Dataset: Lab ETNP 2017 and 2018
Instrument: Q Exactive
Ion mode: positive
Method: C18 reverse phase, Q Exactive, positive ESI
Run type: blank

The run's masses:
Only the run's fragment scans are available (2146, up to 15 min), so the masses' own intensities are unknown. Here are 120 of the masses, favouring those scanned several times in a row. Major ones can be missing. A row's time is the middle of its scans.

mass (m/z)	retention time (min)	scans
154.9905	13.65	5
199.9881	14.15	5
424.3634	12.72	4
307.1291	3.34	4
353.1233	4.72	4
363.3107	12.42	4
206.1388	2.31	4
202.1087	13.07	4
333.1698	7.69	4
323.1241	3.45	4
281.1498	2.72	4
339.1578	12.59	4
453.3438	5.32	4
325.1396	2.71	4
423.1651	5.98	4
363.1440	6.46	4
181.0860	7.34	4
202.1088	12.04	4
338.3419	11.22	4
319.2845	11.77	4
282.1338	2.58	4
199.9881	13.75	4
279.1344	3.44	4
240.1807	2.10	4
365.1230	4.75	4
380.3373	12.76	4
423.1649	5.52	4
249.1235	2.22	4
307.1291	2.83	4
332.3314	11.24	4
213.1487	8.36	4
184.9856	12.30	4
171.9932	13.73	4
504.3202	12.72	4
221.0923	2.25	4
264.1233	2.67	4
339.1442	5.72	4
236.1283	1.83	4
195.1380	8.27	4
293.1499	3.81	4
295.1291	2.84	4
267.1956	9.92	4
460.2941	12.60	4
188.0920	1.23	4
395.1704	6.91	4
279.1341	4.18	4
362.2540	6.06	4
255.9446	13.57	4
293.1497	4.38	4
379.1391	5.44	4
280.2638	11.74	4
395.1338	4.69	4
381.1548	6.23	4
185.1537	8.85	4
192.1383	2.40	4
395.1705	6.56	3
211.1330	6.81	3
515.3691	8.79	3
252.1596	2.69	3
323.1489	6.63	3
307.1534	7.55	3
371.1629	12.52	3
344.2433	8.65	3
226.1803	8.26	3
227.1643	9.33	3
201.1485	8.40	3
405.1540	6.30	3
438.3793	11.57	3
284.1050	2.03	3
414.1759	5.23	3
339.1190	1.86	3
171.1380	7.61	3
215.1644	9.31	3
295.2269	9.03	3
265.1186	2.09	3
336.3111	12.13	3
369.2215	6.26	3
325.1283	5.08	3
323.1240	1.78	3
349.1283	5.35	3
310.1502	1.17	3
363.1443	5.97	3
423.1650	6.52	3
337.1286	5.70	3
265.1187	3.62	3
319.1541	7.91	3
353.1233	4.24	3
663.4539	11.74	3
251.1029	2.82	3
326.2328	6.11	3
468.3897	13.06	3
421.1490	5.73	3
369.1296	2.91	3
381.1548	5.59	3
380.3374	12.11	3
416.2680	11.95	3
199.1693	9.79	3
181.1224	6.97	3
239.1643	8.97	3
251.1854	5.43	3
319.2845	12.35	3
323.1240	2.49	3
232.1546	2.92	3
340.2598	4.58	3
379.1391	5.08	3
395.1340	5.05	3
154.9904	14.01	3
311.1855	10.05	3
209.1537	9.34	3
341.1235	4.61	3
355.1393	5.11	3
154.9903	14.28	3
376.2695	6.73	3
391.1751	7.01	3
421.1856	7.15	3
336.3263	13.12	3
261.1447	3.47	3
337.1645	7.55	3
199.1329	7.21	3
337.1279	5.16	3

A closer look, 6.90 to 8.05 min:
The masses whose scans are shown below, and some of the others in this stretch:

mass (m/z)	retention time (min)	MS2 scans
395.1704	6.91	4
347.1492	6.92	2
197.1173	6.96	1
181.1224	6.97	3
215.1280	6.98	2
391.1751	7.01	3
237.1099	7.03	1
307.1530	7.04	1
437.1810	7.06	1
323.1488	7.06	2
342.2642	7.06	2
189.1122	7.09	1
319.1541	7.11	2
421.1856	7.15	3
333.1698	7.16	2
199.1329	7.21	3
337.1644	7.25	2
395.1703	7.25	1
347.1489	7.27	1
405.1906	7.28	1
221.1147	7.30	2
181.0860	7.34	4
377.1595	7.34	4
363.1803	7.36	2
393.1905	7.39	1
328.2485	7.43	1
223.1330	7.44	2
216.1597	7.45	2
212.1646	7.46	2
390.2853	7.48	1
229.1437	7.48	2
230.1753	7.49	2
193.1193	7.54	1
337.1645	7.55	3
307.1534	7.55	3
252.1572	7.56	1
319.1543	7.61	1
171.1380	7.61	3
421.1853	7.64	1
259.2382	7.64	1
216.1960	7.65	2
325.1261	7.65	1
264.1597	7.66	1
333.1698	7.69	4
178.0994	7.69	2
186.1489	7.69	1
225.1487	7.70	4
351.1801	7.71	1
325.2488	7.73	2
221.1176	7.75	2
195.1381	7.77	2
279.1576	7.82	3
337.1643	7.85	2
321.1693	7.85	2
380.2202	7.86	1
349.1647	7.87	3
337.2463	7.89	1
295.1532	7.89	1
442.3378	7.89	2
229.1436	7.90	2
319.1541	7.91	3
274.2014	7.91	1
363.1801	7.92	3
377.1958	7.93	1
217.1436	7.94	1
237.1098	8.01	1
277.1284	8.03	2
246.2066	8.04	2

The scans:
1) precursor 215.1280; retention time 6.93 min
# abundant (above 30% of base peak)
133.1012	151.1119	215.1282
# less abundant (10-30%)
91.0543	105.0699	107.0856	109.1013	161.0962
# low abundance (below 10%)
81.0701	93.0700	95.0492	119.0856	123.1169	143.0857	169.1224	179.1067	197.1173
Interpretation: C11H18O4, [M+H]+: 2-Undecenedioic acid or an isomer (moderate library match). O=C(O)C=CCCCCCCCC(=O)O Shorthand FA 11:2;O2. Compound class: Fatty Acyls.
Fragment ions:
215.1282 C11H19O4+ (precursor)
151.1119 C10H15O+ (CH2O2 + H2O lost)
133.1012 C10H13+
123.1169 C9H15+ (C2H4O4 lost)
109.1013 C8H13+ (C3H6O4 lost)
107.0856 C8H11+ (C3H8O4 lost)
105.0699 C8H9+
95.0492 C6H7O+ (C5H12O3 lost)
93.0700 C7H9+ (C4H10O4 lost)
91.0543 C7H7+
81.0701 C6H9+ (C5H10O4 lost)

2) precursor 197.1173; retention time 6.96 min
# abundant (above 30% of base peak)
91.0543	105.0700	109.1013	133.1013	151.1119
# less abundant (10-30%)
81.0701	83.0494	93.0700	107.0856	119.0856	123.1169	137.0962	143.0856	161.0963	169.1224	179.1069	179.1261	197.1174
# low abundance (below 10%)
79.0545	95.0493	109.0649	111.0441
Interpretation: Elutes with scan 1, and the two masses fit one molecule, C11H18O4, as [M+H]+ there and [M+H-H2O]+ here. That would make the ion C11H17O3+.
Possible structures for C11H16O3 [M+H]+ (probability):
Loliolide, CC1(C)CC(O)CC2(C)OC(=O)C=C12: 0.14
1-oxacyclododec-9-ene-2,12-dione, O=C1CC=CCCCCCCC(=O)O1: 0.04
none of these: 0.82
Fragment ions:
197.1174 C11H17O3+ (precursor)
179.1069 C11H15O2+ (H2O lost)
169.1224 C10H17O2+ (CO lost)
161.0963 C11H13O+ (2 H2O lost)
151.1119 C10H15O+ (CH2O2 lost)
143.0856 C11H11+ (3 H2O lost)
137.0962 C9H13O+ (C2H4O2 lost)
133.1013 C10H13+ (CH2O2 + H2O lost)
123.1169 C9H15+ (C2H2O3 lost)
119.0856 C9H11+ (C2H6O3 lost)
111.0441 C6H7O2+ (C5H10O lost)
109.1013 C8H13+ (C3H4O3 lost)
109.0649 C7H9O+ (C4H8O2 lost)
107.0856 C8H11+ (C3H6O3 lost)
105.0700 C8H9+ (C3H8O3 lost)
95.0493 C6H7O+ (C5H10O2 lost)
93.0700 C7H9+ (C4H8O3 lost)
91.0543 C7H7+ (C4H10O3 lost)
83.0494 C5H7O+ (C6H10O2 lost)
81.0701 C6H9+ (C5H8O3 lost)
79.0545 C6H7+ (C5H10O3 lost)

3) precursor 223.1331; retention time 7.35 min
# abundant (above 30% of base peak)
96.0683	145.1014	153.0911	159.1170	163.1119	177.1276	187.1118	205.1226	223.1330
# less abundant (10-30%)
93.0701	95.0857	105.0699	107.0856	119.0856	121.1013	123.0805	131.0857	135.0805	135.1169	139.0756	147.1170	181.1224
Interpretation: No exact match. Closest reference: 2-(6-hydroxy-6-methyloctyl)-2H-furan-5-one, CCC(C)(O)CCCCCC1C=CC(=O)O1 ([M+H-H2O]+ 209.1536), shifted by +13.9793 (+O -H2). 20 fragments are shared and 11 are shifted. Ion formula C13H19O3+. The scaffold is a hypothesis.
Fragment ions:
223.1330 C13H19O3+ (precursor)
205.1226 C13H17O2+ (H2O lost)
187.1118 C13H15O+ (2 H2O lost)
177.1276 C12H17O+ (CH2O2 lost)
163.1119 C11H15O+ (C2H4O2 lost)
153.0911 C9H13O2+ (C4H6O lost)
147.1170 C11H15+ (C2H4O3 lost)
145.1014 C11H13+ (C2H6O3 lost)
139.0756 C8H11O2+ (C5H8O lost)
135.1169 C10H15+ (C3H4O3 lost)
135.0805 C9H11O+ (C4H8O2 lost)
131.0857 C10H11+ (C3H8O3 lost)
123.0805 C8H11O+ (C5H8O2 lost)
121.1013 C9H13+ (C4H6O3 lost)
119.0856 C9H11+ (C4H8O3 lost)
107.0856 C8H11+ (C5H8O3 lost)
105.0699 C8H9+ (C5H10O3 lost)
95.0857 C7H11+ (C6H8O3 lost)
93.0701 C7H9+ (C6H10O3 lost)

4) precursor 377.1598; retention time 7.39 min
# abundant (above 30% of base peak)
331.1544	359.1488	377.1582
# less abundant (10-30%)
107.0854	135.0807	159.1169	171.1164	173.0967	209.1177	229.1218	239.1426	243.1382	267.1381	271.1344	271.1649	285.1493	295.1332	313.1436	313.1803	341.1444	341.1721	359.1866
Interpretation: Likely formula C20H24O7 ([M+H]+, ion C20H25O7+). (p = 0.92).
Fragment ions:
377.1582 C20H25O7+ (precursor)
359.1488 C20H23O6+ (H2O lost)
331.1544 C19H23O5+ (CH2O2 lost)
313.1436 C19H21O4+ (CH2O2 + H2O lost)
295.1332 C19H19O3+
285.1493 C18H21O3+ (C2H4O4 lost)
267.1381 C18H19O2+ (C2H6O5 lost)
243.1382 C16H19O2+ (C4H6O5 lost)
239.1426 C17H19O+ (C3H6O6 lost)
229.1218 C15H17O2+ (C5H8O5 lost)
209.1177 C12H17O3+ (C8H8O4 lost)
173.0967 C12H13O+
171.1164 C13H15+
159.1169 C12H15+
135.0807 C9H11O+
107.0854 C8H11+

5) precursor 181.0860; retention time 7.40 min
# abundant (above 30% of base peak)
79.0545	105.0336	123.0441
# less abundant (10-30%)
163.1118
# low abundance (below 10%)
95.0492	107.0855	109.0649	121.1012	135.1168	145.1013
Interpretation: Likely formula C10H12O3 ([M+H]+, ion C10H13O3+). (p = 0.99). Likely class: Benzene and substituted derivatives.
Possible structures for C10H12O3 [M+H]+ (probability):
2-hydroxypropyl benzoate, CC(O)COC(=O)c1ccccc1: 0.28
1-hydroxypropan-2-yl benzoate, CC(CO)OC(=O)c1ccccc1: 0.16
3-hydroxypropyl benzoate, O=C(OCCCO)c1ccccc1: 0.05
none of these: 0.51
Fragment ions:
123.0441 C7H7O2+ (C3H6O lost)
107.0855 C8H11+ (C2H2O3 lost)
105.0336 C7H5O+ (C3H8O2 lost)
95.0492 C6H7O+ (C4H6O2 lost)
79.0545 C6H7+ (C4H6O3 lost)

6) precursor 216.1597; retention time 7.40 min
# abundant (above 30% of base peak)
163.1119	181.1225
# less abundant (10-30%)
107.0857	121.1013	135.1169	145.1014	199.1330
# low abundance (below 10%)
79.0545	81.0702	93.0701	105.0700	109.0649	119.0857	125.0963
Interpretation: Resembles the [M+NH4]+ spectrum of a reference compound (CC(C)(O)C1CC=C(CCO)C(O)C1, m/z 218.1751); the precursor differs by -H2. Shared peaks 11, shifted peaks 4. Likely C11H18O3, observed as [M+NH4]+. The formula is firmer than the structure.
Fragment ions:
181.1225 C11H17O2+ (H2O + NH3 lost)
163.1119 C11H15O+ (2 H2O + NH3 lost)
145.1014 C11H13+
125.0963 C8H13O+ (C3H9NO2 lost)
121.1013 C9H13+
119.0857 C9H11+
109.0649 C7H9O+
107.0857 C8H11+
105.0700 C8H9+
93.0701 C7H9+
81.0702 C6H9+ (C5H13NO3 lost)
79.0545 C6H7+

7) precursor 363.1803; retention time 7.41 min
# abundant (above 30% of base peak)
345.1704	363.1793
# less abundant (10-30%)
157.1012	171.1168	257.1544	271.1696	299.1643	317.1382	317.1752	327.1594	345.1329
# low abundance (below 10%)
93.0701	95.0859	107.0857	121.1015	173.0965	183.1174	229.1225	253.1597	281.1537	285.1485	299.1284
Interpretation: Likely formula C20H26O6 ([M+H]+, ion C20H27O6+). (p = 0.91).
Fragment ions:
363.1793 C20H27O6+ (precursor)
345.1704 C20H25O5+ (H2O lost)
327.1594 C20H23O4+ (2 H2O lost)
317.1752 C19H25O4+ (CH2O2 lost)
317.1382 C18H21O5+ (C2H6O lost)
299.1643 C19H23O3+ (CH2O2 + H2O lost)
299.1284 C18H19O4+
285.1485 C18H21O3+ (C2H6O3 lost)
281.1537 C19H21O2+
271.1696 C18H23O2+ (C2H4O4 lost)
257.1544 C17H21O2+ (C3H6O4 lost)
253.1597 C18H21O+ (C2H6O5 lost)
229.1225 C15H17O2+ (C5H10O4 lost)
183.1174 C14H15+ (C6H12O6 lost)
173.0965 C12H13O+ (C8H14O5 lost)
171.1168 C13H15+ (C7H12O6 lost)
157.1012 C12H13+
121.1015 C9H13+
107.0857 C8H11+
95.0859 C7H11+
93.0701 C7H9+

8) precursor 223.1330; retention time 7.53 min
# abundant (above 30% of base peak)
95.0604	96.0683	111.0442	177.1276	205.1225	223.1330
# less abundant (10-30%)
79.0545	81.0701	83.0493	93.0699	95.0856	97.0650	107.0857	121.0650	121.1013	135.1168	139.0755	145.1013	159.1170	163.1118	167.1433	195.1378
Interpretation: Best ion formula, uncertain: C13H19O3+. (p = 0.86).
Fragment ions:
223.1330 C13H19O3+ (precursor)
205.1225 C13H17O2+ (H2O lost)
195.1378 C12H19O2+ (CO lost)
177.1276 C12H17O+ (CH2O2 lost)
167.1433 C11H19O+ (C2O2 lost)
163.1118 C11H15O+ (C2H4O2 lost)
159.1170 C12H15+ (CH2O2 + H2O lost)
145.1013 C11H13+ (C2H6O3 lost)
139.0755 C8H11O2+ (C5H8O lost)
135.1168 C10H15+ (C3H4O3 lost)
121.1013 C9H13+ (C4H6O3 lost)
121.0650 C8H9O+ (C5H10O2 lost)
111.0442 C6H7O2+ (C7H12O lost)
107.0857 C8H11+ (C5H8O3 lost)
97.0650 C6H9O+ (C7H10O2 lost)
95.0856 C7H11+ (C6H8O3 lost)
93.0699 C7H9+ (C6H10O3 lost)
83.0493 C5H7O+ (C8H12O2 lost)
81.0701 C6H9+ (C7H10O3 lost)
79.0545 C6H7+ (C7H12O3 lost)

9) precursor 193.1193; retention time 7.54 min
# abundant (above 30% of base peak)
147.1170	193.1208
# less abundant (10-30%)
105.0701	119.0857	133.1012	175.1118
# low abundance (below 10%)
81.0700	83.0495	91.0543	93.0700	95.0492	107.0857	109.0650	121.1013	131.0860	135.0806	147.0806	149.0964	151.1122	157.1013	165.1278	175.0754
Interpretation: Best ion formula, uncertain: C10H18NaO2+. This ion alone may not settle the call.

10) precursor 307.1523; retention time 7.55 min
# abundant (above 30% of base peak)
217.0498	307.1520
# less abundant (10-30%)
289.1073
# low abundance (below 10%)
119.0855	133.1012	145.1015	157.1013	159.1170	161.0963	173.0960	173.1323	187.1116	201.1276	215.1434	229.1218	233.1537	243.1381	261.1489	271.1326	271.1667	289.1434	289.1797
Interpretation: Best ion formula, uncertain: C15H24NaO5+. A better scan would help confirm this.

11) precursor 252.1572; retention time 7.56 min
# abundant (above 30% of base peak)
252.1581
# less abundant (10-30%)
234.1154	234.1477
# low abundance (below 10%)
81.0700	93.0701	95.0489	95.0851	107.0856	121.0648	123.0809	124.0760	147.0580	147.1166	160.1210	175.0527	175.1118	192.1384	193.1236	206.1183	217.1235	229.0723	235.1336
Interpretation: Best ion formula, uncertain: C12H23NNaO3+.

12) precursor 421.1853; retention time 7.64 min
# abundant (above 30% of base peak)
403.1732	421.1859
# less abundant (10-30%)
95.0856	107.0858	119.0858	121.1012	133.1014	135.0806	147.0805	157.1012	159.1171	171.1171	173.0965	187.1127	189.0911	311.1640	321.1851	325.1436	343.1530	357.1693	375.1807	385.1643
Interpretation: Likely formula C22H28O8 ([M+H]+, ion C22H29O8+). (p = 0.83).
Possible structures for C22H28O8 [M+H]+ (probability):
CC1CC12C(=O)C1=C(C(=O)C2O)C2(C)CCCC(C)(CC(=O)O)C2C(O)C1OC=O: 0.10
none of these: 0.90
Fragment ions:
421.1859 C22H29O8+ (precursor)
385.1643 C22H25O6+ (2 H2O lost)
375.1807 C21H27O6+ (CH2O2 lost)
357.1693 C21H25O5+ (CH2O2 + H2O lost)
325.1436 C20H21O4+
311.1640 C20H23O3+ (C2H6O5 lost)
189.0911 C12H13O2+
187.1127 C13H15O+
173.0965 C12H13O+
171.1171 C13H15+
159.1171 C12H15+
157.1012 C12H13+
147.0805 C10H11O+
135.0806 C9H11O+
133.1014 C10H13+
121.1012 C9H13+
119.0858 C9H11+
107.0858 C8H11+
95.0856 C7H11+

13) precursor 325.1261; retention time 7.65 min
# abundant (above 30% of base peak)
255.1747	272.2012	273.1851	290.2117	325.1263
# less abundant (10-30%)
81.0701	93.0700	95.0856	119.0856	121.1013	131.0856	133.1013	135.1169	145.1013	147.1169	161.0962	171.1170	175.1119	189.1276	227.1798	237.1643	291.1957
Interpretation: Best ion formula, uncertain: C14H22NaO7+. This ion alone may not settle the call. (p = 0.55).
Fragment ions:
325.1263 C14H22NaO7+ (precursor)
189.1276 C13H17O+
175.1119 C12H15O+
171.1170 C13H15+
161.0962 C11H13O+
147.1169 C11H15+ (C3H7NaO7 lost)
145.1013 C11H13+
135.1169 C10H15+ (C4H7NaO7 lost)
133.1013 C10H13+ (C4H9NaO7 lost)
131.0856 C10H11+
121.1013 C9H13+
119.0856 C9H11+
95.0856 C7H11+
93.0700 C7H9+
81.0701 C6H9+

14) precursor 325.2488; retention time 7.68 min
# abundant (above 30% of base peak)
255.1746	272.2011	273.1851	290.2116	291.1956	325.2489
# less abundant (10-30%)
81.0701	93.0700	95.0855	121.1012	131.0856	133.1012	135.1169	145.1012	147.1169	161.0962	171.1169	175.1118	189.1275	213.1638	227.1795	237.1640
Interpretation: Likely formula C18H32N2O3 ([M+H]+, ion C18H33N2O3+). A better scan would help confirm this. (p = 0.79).
Fragment ions:
325.2489 C18H33N2O3+ (precursor)
290.2116 C18H28NO2+ (H2O + NH3 lost)
272.2011 C18H26NO+ (2 H2O + NH3 lost)
227.1795 C17H23+
213.1638 C16H21+
175.1118 C12H15O+
171.1169 C13H15+
161.0962 C11H13O+
147.1169 C11H15+ (C7H18N2O3 lost)
145.1012 C11H13+
135.1169 C10H15+ (C8H18N2O3 lost)
133.1012 C10H13+ (C8H20N2O3 lost)
131.0856 C10H11+
121.1012 C9H13+
95.0855 C7H11+
93.0700 C7H9+
81.0701 C6H9+

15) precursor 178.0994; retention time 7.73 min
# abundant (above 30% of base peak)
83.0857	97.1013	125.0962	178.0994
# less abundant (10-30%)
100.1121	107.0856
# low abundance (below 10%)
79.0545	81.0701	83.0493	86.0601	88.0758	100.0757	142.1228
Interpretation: Tentatively 8-chlorooctanamide, NC(=O)CCCCCCCCl (C8H16ClNO, [M+H]+). (p = 0.64). Likely class: Fatty Acyls.
Possible structures for C8H16ClNO [M+H]+ (probability):
8-chlorooctanamide, NC(=O)CCCCCCCCl: 0.64
none of these: 0.36
Fragment ions:
178.0994 C8H17ClNO+ (precursor)
142.1228 C8H16NO+ (HCl lost)
100.1121 C6H14N+ (C2H3ClO lost)
100.0757 C5H10NO+ (C3H7Cl lost)
97.1013 C7H13+ (CH4ClNO lost)
86.0601 C4H8NO+ (C4H9Cl lost)
83.0857 C6H11+ (C2H6ClNO lost)
81.0701 C6H9+
79.0545 C6H7+

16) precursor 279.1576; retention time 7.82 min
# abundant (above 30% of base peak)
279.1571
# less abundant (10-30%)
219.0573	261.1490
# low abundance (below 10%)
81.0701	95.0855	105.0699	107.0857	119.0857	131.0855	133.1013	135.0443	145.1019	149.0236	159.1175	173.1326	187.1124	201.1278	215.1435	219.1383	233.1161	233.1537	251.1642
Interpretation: Fragments with one fitting formula: 173.1326 C13H17+, 133.1013 C10H13+, 131.0855 C10H11+, 119.0857 C9H11+, 107.0857 C8H11+, 105.0699 C8H9+, 95.0855 C7H11+, 81.0701 C6H9+. No confident formula. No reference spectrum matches.

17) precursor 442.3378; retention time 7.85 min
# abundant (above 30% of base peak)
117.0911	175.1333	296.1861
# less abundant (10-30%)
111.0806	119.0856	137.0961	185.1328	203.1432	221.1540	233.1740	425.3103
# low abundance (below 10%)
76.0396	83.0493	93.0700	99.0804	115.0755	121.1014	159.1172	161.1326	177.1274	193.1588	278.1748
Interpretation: [M+NH4]+ of C21H44O8; a weak lead is PPG (7), CC(O)COC(C)COC(C)COC(C)COC(C)COC(C)COC(C)CO or something close to it. (p = 0.56). Likely class: Organooxygen compounds.
Possible structures for C21H44O8 [M+NH4]+ (probability):
PPG (7), CC(O)COC(C)COC(C)COC(C)COC(C)COC(C)COC(C)CO: 0.21
OCCCOCCCOCCCOCCCOCCCOCCCOCCCO: 0.05
none of these: 0.74
Fragment ions:
425.3103 C21H45O8+ (NH3 lost)
221.1540 C14H21O2+
203.1432 C14H19O+
193.1588 C13H21O+
185.1328 C14H17+
177.1274 C12H17O+
175.1333 C9H19O3+
161.1326 C12H17+
159.1172 C12H15+
137.0961 C9H13O+
121.1014 C9H13+
119.0856 C9H11+
117.0911 C6H13O2+
115.0755 C6H11O2+
111.0806 C7H11O+
99.0804 C6H11O+
93.0700 C7H9+
83.0493 C5H7O+

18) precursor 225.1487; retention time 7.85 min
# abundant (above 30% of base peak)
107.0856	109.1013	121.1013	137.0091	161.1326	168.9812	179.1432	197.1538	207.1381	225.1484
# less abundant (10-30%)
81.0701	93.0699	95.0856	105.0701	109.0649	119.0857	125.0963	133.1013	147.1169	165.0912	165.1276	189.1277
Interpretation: Likely formula C13H20O3 ([M+H]+, ion C13H21O3+). (p = 0.88).
Fragment ions:
225.1484 C13H21O3+ (precursor)
207.1381 C13H19O2+ (H2O lost)
197.1538 C12H21O2+ (CO lost)
189.1277 C13H17O+ (2 H2O lost)
179.1432 C12H19O+ (CH2O2 lost)
165.1276 C11H17O+ (C2H4O2 lost)
165.0912 C10H13O2+ (C3H8O lost)
161.1326 C12H17+ (CH2O2 + H2O lost)
147.1169 C11H15+ (C2H6O3 lost)
133.1013 C10H13+ (C3H8O3 lost)
125.0963 C8H13O+ (C5H8O2 lost)
121.1013 C9H13+ (C4H8O3 lost)
119.0857 C9H11+ (C4H10O3 lost)
109.1013 C8H13+ (C5H8O3 lost)
109.0649 C7H9O+ (C6H12O2 lost)
107.0856 C8H11+ (C5H10O3 lost)
105.0701 C8H9+ (C5H12O3 lost)
95.0856 C7H11+ (C6H10O3 lost)
93.0699 C7H9+ (C6H12O3 lost)
81.0701 C6H9+ (C7H12O3 lost)

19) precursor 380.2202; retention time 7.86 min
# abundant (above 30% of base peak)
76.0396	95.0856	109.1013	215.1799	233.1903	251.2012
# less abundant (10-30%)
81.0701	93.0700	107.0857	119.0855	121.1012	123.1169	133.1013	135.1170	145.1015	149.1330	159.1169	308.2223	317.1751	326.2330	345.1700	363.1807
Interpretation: Fragments with one fitting formula: 159.1169 C12H15+, 149.1330 C11H17+, 145.1015 C11H13+, 135.1170 C10H15+, 133.1013 C10H13+, 123.1169 C9H15+, 121.1012 C9H13+, 119.0855 C9H11+, 109.1013 C8H13+, 107.0857 C8H11+, 95.0856 C7H11+, 93.0700 C7H9+, 81.0701 C6H9+, 76.0396 C2H6NO2+. No confident formula. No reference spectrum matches.

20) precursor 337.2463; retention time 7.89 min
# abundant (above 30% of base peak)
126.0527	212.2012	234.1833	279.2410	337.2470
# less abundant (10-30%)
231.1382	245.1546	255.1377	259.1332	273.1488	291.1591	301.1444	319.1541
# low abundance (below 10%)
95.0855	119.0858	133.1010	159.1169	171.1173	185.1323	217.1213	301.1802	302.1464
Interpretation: Best ion formula, uncertain: C17H34N2NaO3+. (p = 0.59).
Possible structures for C17H34N2O3 [M+Na]+ (probability):
2-[3-(decanoylamino)propyl-dimethylazaniumyl]acetate, CCCCCCCCCC(=O)NCCC[N+](C)(C)CC(=O)[O-]: 0.17
CCCCCCCCCCC(=O)NCCN(CC)CC(=O)O (in silico): 0.05
none of these: 0.78
Fragment ions:
337.2470 C17H34N2NaO3+ (precursor)
279.2410 C15H32N2NaO+ (C2H2O2 lost)
234.1833 C13H25NNaO+ (C4H9NO2 lost)
212.2012 C13H26NO+ (C4H8NNaO2 lost)
185.1323 C14H17+
171.1173 C13H15+
159.1169 C12H15+
133.1010 C10H13+
126.0527 C4H9NNaO2+
119.0858 C9H11+
95.0855 C7H11+

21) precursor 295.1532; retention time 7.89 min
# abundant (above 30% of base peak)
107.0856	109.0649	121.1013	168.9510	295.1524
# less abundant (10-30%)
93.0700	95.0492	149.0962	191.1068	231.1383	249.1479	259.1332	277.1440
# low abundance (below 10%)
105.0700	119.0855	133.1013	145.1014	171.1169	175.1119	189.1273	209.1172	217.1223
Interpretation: Precursor loses 2 H2O to 259.1332, CH2O2 to 249.1479, CH2O2 + H2O to 231.1383, C6H10O4 to 149.0962. Fragments with one fitting formula: 171.1169 C13H15+, 149.0962 C10H13O+, 145.1014 C11H13+, 133.1013 C10H13+, 121.1013 C9H13+, 119.0855 C9H11+, 109.0649 C7H9O+, 107.0856 C8H11+, 105.0700 C8H9+, 95.0492 C6H7O+, 93.0700 C7H9+. No confident formula. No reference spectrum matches.

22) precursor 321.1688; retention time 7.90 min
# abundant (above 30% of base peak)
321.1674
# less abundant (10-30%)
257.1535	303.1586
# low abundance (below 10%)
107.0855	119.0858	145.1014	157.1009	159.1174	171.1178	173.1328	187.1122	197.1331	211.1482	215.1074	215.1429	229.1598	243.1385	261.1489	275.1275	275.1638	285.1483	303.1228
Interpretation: Precursor loses H2O to 303.1586, 2 H2O to 285.1483, CH2O2 to 275.1638, CH2O2 + H2O to 257.1535. Fragments with one fitting formula: 173.1328 C13H17+, 159.1174 C12H15+, 157.1009 C12H13+, 145.1014 C11H13+, 119.0858 C9H11+, 107.0855 C8H11+. No confident formula. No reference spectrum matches. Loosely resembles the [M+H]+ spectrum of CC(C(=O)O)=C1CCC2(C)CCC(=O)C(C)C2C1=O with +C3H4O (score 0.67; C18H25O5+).

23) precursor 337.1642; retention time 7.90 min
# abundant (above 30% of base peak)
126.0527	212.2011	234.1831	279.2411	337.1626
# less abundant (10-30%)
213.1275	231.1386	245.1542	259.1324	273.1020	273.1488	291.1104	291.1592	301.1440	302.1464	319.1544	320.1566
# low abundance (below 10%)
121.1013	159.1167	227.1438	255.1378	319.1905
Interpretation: Precursor loses H2O to 319.1544, 2 H2O to 301.1440, CH2O2 to 291.1592, CH2O2 + H2O to 273.1488. Fragments with one fitting formula: 159.1167 C12H15+, 121.1013 C9H13+. No confident formula. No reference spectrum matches.

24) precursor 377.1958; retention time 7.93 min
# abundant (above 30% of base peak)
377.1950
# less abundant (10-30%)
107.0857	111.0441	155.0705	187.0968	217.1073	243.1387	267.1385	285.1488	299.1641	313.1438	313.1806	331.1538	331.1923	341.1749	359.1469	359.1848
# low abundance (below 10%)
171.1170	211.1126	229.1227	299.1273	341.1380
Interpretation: Likely formula C21H28O6 ([M+H]+, ion C21H29O6+). (p = 0.79).
Possible structures for C21H28O6 [M+H]+ (probability):
picrasin B, COC1=C(C)C2CC(=O)OC3CC4C(C)CC(O)C(=O)C4(C)C(C1=O)C32C: 0.12
none of these: 0.88
Fragment ions:
377.1950 C21H29O6+ (precursor)
359.1848 C21H27O5+ (H2O lost)
341.1749 C21H25O4+ (2 H2O lost)
331.1538 C19H23O5+ (C2H6O lost)
313.1806 C20H25O3+ (CH2O2 + H2O lost)
313.1438 C19H21O4+
299.1641 C19H23O3+ (C2H6O3 lost)
299.1273 C18H19O4+
285.1488 C18H21O3+ (C3H8O3 lost)
267.1385 C18H19O2+
243.1387 C16H19O2+ (C5H10O4 lost)
229.1227 C15H17O2+ (C6H12O4 lost)
217.1073 C10H17O5+ (C11H12O lost)
211.1126 C15H15O+ (C6H14O5 lost)
187.0968 C9H15O4+ (C12H14O2 lost)
171.1170 C13H15+
155.0705 C8H11O3+
111.0441 C6H7O2+
107.0857 C8H11+

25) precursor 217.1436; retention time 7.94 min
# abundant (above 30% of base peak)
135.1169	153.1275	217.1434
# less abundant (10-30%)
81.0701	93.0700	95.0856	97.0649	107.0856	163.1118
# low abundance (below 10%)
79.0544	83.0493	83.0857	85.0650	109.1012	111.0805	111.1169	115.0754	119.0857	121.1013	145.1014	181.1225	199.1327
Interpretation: [M+H]+ of C11H20O4; probably Undecanedioic acid, O=C(O)CCCCCCCCCC(=O)O or a near isomer. (p = 0.79). Likely class: Fatty Acyls.
Possible structures for C11H20O4 [M+H]+ (probability):
Undecanedioic acid, O=C(O)CCCCCCCCCC(=O)O: 0.38
none of these: 0.62
Fragment ions:
217.1434 C11H21O4+ (precursor)
199.1327 C11H19O3+ (H2O lost)
181.1225 C11H17O2+ (2 H2O lost)
163.1118 C11H15O+ (3 H2O lost)
153.1275 C10H17O+ (CH2O2 + H2O lost)
145.1014 C11H13+
135.1169 C10H15+
121.1013 C9H13+
111.1169 C8H15+ (C3H6O4 lost)
111.0805 C7H11O+ (C4H10O3 lost)
109.1012 C8H13+ (C3H8O4 lost)
107.0856 C8H11+
97.0649 C6H9O+ (C5H12O3 lost)
95.0856 C7H11+ (C4H10O4 lost)
93.0700 C7H9+
83.0857 C6H11+ (C5H10O4 lost)
83.0493 C5H7O+ (C6H14O3 lost)
81.0701 C6H9+ (C5H12O4 lost)
79.0544 C6H7+

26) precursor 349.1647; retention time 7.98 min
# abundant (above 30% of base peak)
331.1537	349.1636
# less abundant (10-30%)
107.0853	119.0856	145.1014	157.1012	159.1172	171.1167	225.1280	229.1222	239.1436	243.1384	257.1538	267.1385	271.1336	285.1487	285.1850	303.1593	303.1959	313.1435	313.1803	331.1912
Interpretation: Likely formula C19H24O6 ([M+H]+, ion C19H25O6+). (p = 0.86).
Fragment ions:
349.1636 C19H25O6+ (precursor)
331.1537 C19H23O5+ (H2O lost)
313.1435 C19H21O4+ (2 H2O lost)
303.1593 C18H23O4+ (CH2O2 lost)
285.1487 C18H21O3+ (CH2O2 + H2O lost)
271.1336 C17H19O3+ (C2H6O3 lost)
267.1385 C18H19O2+
257.1538 C17H21O2+ (C2H4O4 lost)
243.1384 C16H19O2+ (C3H6O4 lost)
239.1436 C17H19O+ (C2H6O5 lost)
229.1222 C15H17O2+ (C4H8O4 lost)
225.1280 C16H17O+ (C3H8O5 lost)
171.1167 C13H15+ (C6H10O6 lost)
159.1172 C12H15+ (C7H10O6 lost)
157.1012 C12H13+ (C7H12O6 lost)
145.1014 C11H13+
119.0856 C9H11+
107.0853 C8H11+

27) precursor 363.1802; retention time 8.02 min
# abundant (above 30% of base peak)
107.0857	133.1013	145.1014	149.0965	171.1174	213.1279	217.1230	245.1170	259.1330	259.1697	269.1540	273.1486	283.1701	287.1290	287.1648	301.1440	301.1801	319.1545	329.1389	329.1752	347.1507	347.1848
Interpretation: Ion formula C20H27O6+; adduct and structure open. (p = 0.99).
Fragment ions:
329.1389 C19H21O5+
319.1545 C18H23O5+ (C2H4O lost)
301.1801 C19H25O3+ (CH2O3 lost)
301.1440 C18H21O4+ (C2H6O2 lost)
287.1648 C18H23O3+ (C2H4O3 lost)
287.1290 C17H19O4+ (C3H8O2 lost)
283.1701 C19H23O2+ (CH4O4 lost)
273.1486 C17H21O3+ (C3H6O3 lost)
269.1540 C18H21O2+ (C2H6O4 lost)
259.1697 C17H23O2+ (C3H4O4 lost)
259.1330 C16H19O3+ (C4H8O3 lost)
245.1170 C15H17O3+ (C5H10O3 lost)
217.1230 C14H17O2+ (C6H10O4 lost)
213.1279 C15H17O+ (C5H10O5 lost)
171.1174 C13H15+ (C7H12O6 lost)
149.0965 C10H13O+
145.1014 C11H13+
133.1013 C10H13+
107.0857 C8H11+

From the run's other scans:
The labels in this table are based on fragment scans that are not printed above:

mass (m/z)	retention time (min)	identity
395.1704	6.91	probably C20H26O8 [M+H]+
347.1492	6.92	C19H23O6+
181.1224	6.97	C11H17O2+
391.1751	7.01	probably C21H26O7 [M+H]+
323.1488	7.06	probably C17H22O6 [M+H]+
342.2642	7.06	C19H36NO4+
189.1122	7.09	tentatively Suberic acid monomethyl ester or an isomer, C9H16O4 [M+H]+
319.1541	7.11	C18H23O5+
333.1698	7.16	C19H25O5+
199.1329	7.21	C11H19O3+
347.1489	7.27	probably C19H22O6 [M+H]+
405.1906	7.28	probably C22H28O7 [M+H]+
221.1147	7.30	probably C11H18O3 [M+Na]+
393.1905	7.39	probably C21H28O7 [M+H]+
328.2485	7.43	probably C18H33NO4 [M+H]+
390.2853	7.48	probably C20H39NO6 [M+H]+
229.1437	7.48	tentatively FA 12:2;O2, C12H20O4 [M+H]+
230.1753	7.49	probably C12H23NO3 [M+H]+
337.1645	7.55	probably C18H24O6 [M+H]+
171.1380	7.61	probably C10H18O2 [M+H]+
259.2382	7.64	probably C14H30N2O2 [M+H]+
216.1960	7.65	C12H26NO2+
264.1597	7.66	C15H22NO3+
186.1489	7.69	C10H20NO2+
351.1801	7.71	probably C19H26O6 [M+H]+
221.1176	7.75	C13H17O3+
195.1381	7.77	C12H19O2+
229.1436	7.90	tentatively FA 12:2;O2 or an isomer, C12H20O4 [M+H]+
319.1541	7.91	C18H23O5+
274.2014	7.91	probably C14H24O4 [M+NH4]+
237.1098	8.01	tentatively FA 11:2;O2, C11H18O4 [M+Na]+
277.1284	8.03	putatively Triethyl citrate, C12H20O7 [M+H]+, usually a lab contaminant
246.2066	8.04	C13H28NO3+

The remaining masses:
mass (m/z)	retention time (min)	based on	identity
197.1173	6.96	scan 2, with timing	probably [M+H-H2O]+ of the molecule that gives 215.1280 (tentatively 2-Undecenedioic acid or an isomer)
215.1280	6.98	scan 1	tentatively 2-Undecenedioic acid or an isomer, C11H18O4 [M+H]+
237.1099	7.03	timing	probably [M+Na]+ of the molecule that gives 215.1280 (tentatively 2-Undecenedioic acid or an isomer)
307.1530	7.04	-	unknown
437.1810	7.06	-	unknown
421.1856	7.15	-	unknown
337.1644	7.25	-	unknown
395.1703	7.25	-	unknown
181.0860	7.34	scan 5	probably C10H12O3 [M+H]+
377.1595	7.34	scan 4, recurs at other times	probably C20H24O7 [M+H]+ (perhaps background, or a peak's tail)
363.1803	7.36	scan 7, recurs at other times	probably C20H26O6 [M+H]+ (perhaps background, or a peak's tail)
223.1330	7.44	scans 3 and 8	C13H19O3+
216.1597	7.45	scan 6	probably C11H18O3 [M+NH4]+
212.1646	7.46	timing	probably [M+H-H2O]+ of the molecule that gives 230.1753 (C12H23NO3)
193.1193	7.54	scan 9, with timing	probably [M+Na]+ of the molecule that gives 171.1380 (C10H18O2)
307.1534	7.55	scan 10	tentatively C15H24NaO5+
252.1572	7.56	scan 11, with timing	probably [M+Na]+ of the molecule that gives 230.1753 (C12H23NO3)
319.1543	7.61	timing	probably [M+H-H2O]+ of the molecule that gives 337.1645 (C18H24O6)
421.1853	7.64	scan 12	probably C22H28O8 [M+H]+
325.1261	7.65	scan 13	tentatively C14H22NaO7+
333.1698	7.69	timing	probably [M+H-H2O]+ of the molecule that gives 351.1801 (C19H26O6)
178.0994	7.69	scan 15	tentatively 8-chlorooctanamide, C8H16ClNO [M+H]+
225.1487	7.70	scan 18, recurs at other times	probably C13H20O3 [M+H]+ (perhaps background, or a peak's tail)
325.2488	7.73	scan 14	probably C18H32N2O3 [M+H]+
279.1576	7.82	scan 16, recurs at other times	unknown (perhaps background, or a peak's tail)
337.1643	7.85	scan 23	unknown
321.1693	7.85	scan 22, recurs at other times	unknown (perhaps background, or a peak's tail)
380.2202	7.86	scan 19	unknown
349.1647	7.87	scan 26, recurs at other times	probably C19H24O6 [M+H]+ (perhaps background, or a peak's tail)
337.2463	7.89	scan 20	tentatively C17H34N2NaO3+
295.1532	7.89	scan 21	unknown
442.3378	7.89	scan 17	tentatively PPG (7) or an isomer, C21H44O8 [M+NH4]+, usually a lab contaminant
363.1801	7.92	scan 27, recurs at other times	C20H27O6+ (perhaps background, or a peak's tail)
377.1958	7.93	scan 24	probably C21H28O6 [M+H]+
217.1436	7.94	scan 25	likely Undecanedioic acid or an isomer, C11H20O4 [M+H]+

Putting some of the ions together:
- At 6.98 min, 3 masses probably come from one molecule, tentatively 2-Undecenedioic acid or an isomer (C11H18O4): 215.1280 [M+H]+, 237.1099 [M+Na]+ and 197.1173 [M+H-H2O]+.
- At 7.49 min, 3 masses probably come from one molecule, C12H23NO3: 230.1753 [M+H]+, 252.1572 [M+Na]+ and 212.1646 [M+H-H2O]+.
- At 7.55 min, 2 masses probably come from one molecule, C18H24O6: 337.1645 [M+H]+ and 319.1543 [M+H-H2O]+.
- At 7.61 min, 2 masses probably come from one molecule, C10H18O2: 171.1380 [M+H]+ and 193.1193 [M+Na]+.
- At 7.71 min, 2 masses probably come from one molecule, C19H26O6: 351.1801 [M+H]+ and 333.1698 [M+H-H2O]+.